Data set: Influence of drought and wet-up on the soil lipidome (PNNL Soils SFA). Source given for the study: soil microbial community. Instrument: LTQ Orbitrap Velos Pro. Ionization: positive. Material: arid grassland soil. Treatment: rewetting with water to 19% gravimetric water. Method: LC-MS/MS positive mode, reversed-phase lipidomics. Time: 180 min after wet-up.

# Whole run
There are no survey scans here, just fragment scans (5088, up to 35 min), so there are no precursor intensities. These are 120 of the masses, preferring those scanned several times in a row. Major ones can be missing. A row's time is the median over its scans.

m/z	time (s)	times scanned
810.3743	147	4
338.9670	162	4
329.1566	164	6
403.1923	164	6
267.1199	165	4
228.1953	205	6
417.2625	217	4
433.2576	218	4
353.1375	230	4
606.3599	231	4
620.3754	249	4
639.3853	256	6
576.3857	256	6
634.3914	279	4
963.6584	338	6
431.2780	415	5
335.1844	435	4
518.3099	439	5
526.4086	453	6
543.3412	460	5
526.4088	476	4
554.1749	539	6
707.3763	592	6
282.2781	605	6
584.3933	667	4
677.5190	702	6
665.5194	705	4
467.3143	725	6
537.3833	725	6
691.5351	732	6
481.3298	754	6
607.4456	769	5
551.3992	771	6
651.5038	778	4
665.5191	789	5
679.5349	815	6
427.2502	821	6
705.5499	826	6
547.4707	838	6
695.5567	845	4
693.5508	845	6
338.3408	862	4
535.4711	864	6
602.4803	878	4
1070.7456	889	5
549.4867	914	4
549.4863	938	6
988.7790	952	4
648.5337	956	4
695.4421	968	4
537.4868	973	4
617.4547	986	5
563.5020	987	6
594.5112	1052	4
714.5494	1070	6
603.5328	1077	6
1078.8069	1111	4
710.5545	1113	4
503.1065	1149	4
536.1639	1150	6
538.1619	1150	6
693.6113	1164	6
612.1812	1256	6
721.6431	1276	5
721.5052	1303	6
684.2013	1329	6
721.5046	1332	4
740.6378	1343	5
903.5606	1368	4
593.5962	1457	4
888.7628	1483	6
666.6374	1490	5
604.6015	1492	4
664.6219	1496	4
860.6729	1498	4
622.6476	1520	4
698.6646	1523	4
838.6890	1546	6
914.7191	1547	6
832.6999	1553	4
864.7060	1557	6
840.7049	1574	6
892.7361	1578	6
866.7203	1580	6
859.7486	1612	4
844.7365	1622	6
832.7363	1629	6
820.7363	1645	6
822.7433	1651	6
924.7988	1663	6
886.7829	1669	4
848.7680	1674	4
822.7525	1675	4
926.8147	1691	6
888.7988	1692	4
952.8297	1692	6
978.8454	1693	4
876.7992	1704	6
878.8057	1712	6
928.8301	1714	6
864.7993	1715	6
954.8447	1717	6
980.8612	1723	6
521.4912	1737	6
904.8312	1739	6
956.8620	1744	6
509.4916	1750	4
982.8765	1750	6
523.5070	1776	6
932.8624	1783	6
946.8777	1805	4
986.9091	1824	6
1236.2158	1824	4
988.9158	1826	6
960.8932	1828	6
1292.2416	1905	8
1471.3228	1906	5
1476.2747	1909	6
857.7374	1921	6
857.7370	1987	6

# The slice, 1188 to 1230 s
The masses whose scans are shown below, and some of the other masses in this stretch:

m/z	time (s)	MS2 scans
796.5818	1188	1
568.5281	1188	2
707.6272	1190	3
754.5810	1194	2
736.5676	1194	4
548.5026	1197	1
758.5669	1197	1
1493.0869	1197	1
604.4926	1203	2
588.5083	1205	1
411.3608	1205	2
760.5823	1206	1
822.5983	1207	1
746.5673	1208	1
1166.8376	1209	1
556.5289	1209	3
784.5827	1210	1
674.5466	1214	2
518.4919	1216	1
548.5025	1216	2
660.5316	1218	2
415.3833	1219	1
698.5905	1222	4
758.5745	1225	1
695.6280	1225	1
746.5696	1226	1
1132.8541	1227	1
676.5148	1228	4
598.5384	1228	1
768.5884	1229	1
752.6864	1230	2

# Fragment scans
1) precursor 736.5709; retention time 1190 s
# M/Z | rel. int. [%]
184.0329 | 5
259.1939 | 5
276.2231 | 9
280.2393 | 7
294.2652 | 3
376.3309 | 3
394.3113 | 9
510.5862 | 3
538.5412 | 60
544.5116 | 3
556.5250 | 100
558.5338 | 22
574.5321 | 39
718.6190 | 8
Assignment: The ion is C43H78NO8+. This scan alone may not settle the call.

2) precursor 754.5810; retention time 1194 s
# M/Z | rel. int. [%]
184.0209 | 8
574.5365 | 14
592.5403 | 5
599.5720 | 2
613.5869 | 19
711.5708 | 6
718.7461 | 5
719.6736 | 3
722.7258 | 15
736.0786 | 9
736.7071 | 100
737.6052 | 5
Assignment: Ion formula probably C43H80NO9+. This ion alone may not settle the call. Some main peaks are unassigned, so the spectrum may be mixed.

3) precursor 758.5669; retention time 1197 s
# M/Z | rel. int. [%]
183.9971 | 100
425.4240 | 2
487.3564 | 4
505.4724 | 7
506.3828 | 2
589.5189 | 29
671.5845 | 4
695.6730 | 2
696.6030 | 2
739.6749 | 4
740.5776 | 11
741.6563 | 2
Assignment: The ion is C42H81NO8P+. Some main peaks are unassigned, so the spectrum may be mixed.

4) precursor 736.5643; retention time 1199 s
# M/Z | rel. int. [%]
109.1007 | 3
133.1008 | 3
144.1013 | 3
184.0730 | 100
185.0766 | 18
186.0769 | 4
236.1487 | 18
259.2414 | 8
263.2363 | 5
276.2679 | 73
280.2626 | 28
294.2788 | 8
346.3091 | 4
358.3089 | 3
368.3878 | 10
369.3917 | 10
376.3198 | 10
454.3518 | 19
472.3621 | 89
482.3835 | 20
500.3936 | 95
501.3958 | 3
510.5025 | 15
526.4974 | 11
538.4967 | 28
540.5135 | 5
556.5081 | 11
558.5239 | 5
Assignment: Ranked ion formulas (unconfirmed): C43H79NO6P+ 0.09.

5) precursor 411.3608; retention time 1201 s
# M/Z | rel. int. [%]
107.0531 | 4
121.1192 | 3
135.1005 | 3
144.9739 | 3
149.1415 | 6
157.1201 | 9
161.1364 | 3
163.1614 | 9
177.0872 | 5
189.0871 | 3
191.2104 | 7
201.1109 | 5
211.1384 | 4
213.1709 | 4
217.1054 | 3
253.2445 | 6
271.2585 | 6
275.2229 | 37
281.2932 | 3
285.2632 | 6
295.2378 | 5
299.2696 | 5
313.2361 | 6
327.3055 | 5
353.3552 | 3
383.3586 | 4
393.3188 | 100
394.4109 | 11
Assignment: Ion formula probably C29H47O+. This scan alone may not settle the call. Some main peaks are unassigned, so the spectrum may be mixed.

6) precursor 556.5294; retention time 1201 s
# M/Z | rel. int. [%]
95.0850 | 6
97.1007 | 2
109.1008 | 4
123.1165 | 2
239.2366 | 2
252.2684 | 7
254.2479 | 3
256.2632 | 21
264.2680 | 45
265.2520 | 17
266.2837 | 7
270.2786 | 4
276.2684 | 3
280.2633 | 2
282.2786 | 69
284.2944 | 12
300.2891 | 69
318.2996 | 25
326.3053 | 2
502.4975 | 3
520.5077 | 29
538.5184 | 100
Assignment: Probably Cer 34:0;O3, C34H69NO4, as [M+H]+.
Fragment ions:
- m/z 538.5184 C34H68NO3+ loss of H2O
- m/z 520.5077 C34H66NO2+ loss of 2 H2O
- m/z 318.2996 C18H40NO3+
- m/z 300.2891 C18H38NO2+
- m/z 284.2944 C18H38NO+
- m/z 282.2786 C18H36NO+
- m/z 266.2837 C18H36N+
- m/z 265.2520 C18H33O+
- m/z 264.2680 C18H34N+
- m/z 256.2632 C16H34NO+
- m/z 252.2684 C17H34N+
- m/z 109.1008 C8H13+
- m/z 95.0850 C7H11+

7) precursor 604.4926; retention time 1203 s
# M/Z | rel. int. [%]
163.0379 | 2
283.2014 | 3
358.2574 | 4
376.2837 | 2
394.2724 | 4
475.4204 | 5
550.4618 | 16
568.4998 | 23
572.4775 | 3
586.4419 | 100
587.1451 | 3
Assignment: The ion is C37H66NO5+. This scan alone may not settle the call. Some main peaks are unassigned, so the spectrum may be mixed.

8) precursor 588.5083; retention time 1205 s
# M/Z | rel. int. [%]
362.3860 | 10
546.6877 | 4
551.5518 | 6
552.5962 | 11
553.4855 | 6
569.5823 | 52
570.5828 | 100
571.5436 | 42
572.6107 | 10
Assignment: Likely inorganic or metal-containing ion.

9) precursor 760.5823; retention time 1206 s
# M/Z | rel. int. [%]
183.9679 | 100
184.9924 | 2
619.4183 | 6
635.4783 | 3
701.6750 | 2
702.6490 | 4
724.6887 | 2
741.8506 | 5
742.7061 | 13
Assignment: The ion is C42H83NO8P+. This scan alone may not settle the call. Some main peaks are unassigned, so the spectrum may be mixed.

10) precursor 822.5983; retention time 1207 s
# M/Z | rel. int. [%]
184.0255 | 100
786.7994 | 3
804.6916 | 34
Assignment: Ion formula probably C47H85NO8P+.

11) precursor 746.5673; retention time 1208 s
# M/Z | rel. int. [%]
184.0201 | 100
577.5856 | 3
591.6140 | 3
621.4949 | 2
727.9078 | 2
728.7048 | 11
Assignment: Ion formula probably C41H81NO8P+.

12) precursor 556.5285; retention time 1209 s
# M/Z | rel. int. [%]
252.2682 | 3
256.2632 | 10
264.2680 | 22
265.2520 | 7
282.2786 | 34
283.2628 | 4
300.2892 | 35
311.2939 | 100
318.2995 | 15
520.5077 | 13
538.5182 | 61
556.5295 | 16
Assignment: Ion C34H70NO4+, likely [M+H]+ of C34H69NO4; structure open.
Fragment ions:
- m/z 556.5295 precursor
- m/z 538.5182 C34H68NO3+ loss of H2O
- m/z 520.5077 C34H66NO2+ loss of 2 H2O
- m/z 318.2995 C18H40NO3+
- m/z 311.2939 C20H39O2+
- m/z 300.2892 C18H38NO2+
- m/z 282.2786 C18H36NO+
- m/z 265.2520 C18H33O+
- m/z 264.2680 C18H34N+
- m/z 256.2632 C16H34NO+

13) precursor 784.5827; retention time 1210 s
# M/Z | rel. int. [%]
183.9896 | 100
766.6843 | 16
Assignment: Ion formula probably C44H83NO8P+. Some main peaks are unassigned, so the spectrum may be mixed.

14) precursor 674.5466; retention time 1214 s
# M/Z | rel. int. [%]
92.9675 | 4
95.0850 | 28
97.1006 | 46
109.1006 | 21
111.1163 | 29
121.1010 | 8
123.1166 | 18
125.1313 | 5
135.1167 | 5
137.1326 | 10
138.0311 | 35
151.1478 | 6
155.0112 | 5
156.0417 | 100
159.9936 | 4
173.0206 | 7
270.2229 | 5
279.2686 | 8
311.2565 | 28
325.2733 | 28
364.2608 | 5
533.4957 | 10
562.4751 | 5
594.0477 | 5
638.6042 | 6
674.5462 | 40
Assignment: Ion C38H77NO6P+, likely [M+H]+ of C38H76NO6P; structure open.
Fragment ions:
- m/z 674.5462 precursor
- m/z 364.2608 C18H39NO4P+
- m/z 325.2733 C20H37O3+
- m/z 311.2565 C19H35O3+
- m/z 279.2686 C19H35O+
- m/z 173.0206 C3H10O6P+
- m/z 156.0417 C3H11NO4P+
- m/z 151.1478 C11H19+
- m/z 138.0311 C3H9NO3P+
- m/z 137.1326 C10H17+
- m/z 135.1167 C10H15+
- m/z 125.1313 C9H17+
- m/z 123.1166 C9H15+
- m/z 121.1010 C9H13+
- m/z 111.1163 C8H15+
- m/z 109.1006 C8H13+
- m/z 97.1006 C7H13+
- m/z 95.0850 C7H11+

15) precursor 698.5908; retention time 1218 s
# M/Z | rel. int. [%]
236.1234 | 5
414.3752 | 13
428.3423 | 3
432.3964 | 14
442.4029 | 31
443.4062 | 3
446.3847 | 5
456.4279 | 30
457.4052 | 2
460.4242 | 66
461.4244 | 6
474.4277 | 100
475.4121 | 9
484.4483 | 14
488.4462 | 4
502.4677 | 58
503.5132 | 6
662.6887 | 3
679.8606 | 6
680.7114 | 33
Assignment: The ion is C41H80NO7+. This scan alone may not settle the call.

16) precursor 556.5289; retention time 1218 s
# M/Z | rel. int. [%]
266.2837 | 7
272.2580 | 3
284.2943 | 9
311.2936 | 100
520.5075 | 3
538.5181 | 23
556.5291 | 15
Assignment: Ion C34H70NO4+, likely [M+H]+ of C34H69NO4; structure open. Class: Sphingolipids.
Fragment ions:
- m/z 556.5291 precursor
- m/z 538.5181 C34H68NO3+ loss of H2O
- m/z 311.2936 C20H39O2+
- m/z 284.2943 C18H38NO+
- m/z 266.2837 C18H36N+

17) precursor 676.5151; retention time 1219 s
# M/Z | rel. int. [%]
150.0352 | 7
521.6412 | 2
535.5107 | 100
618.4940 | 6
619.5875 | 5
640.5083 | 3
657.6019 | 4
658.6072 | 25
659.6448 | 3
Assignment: Likely inorganic or metal-containing ion. This scan alone may not settle the call.

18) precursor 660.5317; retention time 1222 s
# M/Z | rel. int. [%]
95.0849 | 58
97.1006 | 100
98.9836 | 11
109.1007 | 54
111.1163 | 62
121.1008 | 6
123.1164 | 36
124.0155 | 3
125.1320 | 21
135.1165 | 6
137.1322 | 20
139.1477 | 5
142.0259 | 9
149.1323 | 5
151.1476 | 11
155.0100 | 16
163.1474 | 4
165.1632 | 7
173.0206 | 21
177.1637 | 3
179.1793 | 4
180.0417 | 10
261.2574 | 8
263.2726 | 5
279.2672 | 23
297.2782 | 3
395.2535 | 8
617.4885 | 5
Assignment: Ion formula probably C37H75NO6P+. Class: Glycerophospholipids.
Fragment ions:
- m/z 617.4885 C35H70O6P+ loss of C2H5N
- m/z 395.2535 C19H40O6P+
- m/z 279.2672 C19H35O+
- m/z 263.2726 C19H35+
- m/z 261.2574 C19H33+
- m/z 180.0417 C5H11NO4P+
- m/z 179.1793 C13H23+
- m/z 173.0206 C3H10O6P+
- m/z 165.1632 C12H21+
- m/z 155.0100 C3H8O5P+
- m/z 151.1476 C11H19+
- m/z 149.1323 C11H17+
- m/z 142.0259 C2H9NO4P+
- m/z 139.1477 C10H19+
- m/z 137.1322 C10H17+
- m/z 135.1165 C10H15+
- m/z 125.1320 C9H17+
- m/z 123.1164 C9H15+
- m/z 121.1008 C9H13+
- m/z 111.1163 C8H15+
- m/z 109.1007 C8H13+
- m/z 98.9836 H4O4P+
- m/z 97.1006 C7H13+
- m/z 95.0849 C7H11+

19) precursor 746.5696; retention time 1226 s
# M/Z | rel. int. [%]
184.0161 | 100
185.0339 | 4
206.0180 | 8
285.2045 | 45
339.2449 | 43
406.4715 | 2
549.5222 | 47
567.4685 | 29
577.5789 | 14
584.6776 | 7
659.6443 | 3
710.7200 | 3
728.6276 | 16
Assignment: Ion formula probably C41H81NO8P+. This scan alone may not settle the call.
Fragment ions:
- m/z 549.5222 C36H69O3+
- m/z 285.2045 C16H29O4+
- m/z 184.0161 C7H7NO3P+

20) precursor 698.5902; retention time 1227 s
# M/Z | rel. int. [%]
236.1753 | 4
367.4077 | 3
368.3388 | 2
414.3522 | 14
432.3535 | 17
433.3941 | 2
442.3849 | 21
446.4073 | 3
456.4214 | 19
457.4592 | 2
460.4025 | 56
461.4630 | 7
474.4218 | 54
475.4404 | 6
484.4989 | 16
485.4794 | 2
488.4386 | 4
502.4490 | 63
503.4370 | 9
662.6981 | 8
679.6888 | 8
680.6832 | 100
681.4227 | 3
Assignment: The ion is C41H80NO7+. This scan alone may not settle the call.

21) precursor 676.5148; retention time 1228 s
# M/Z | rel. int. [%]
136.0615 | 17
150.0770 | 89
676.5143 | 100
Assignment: Likely inorganic or metal-containing ion. This scan alone may not settle the call.

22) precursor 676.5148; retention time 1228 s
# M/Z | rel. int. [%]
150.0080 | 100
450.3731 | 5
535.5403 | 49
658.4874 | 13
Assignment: Likely inorganic or metal-containing ion. This scan alone may not settle the call.

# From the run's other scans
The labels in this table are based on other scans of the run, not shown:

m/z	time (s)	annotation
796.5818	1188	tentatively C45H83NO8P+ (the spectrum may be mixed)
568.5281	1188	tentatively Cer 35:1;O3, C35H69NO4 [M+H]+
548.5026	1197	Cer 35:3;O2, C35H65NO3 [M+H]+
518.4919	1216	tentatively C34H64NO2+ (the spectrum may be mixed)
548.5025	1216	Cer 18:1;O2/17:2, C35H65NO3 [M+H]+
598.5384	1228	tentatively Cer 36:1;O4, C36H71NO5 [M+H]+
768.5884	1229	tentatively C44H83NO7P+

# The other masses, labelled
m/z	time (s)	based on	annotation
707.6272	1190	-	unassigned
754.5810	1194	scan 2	tentatively C43H80NO9+ (the spectrum may be mixed)
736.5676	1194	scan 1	probably C43H78NO8+
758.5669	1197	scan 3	probably C42H81NO8P+ (the spectrum may be mixed)
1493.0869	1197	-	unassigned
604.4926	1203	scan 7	probably C37H66NO5+ (the spectrum may be mixed)
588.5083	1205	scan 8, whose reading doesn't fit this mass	unassigned
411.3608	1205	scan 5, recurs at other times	tentatively C29H47O+ (the spectrum may be mixed) (perhaps background, or a peak's tail)
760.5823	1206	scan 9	probably C42H83NO8P+ (the spectrum may be mixed)
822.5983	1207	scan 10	tentatively C47H85NO8P+
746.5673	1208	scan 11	tentatively C41H81NO8P+
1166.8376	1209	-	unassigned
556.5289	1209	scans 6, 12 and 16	likely Cer 34:0;O3, C34H69NO4 [M+H]+
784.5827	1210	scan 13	tentatively C44H83NO8P+ (the spectrum may be mixed)
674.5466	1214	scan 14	probably C38H76NO6P [M+H]+
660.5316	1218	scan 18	tentatively C37H75NO6P+
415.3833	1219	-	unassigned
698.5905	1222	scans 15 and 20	probably C41H80NO7+
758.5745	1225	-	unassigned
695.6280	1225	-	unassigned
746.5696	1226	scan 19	tentatively C41H81NO8P+
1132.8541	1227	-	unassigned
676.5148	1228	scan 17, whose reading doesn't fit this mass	unassigned
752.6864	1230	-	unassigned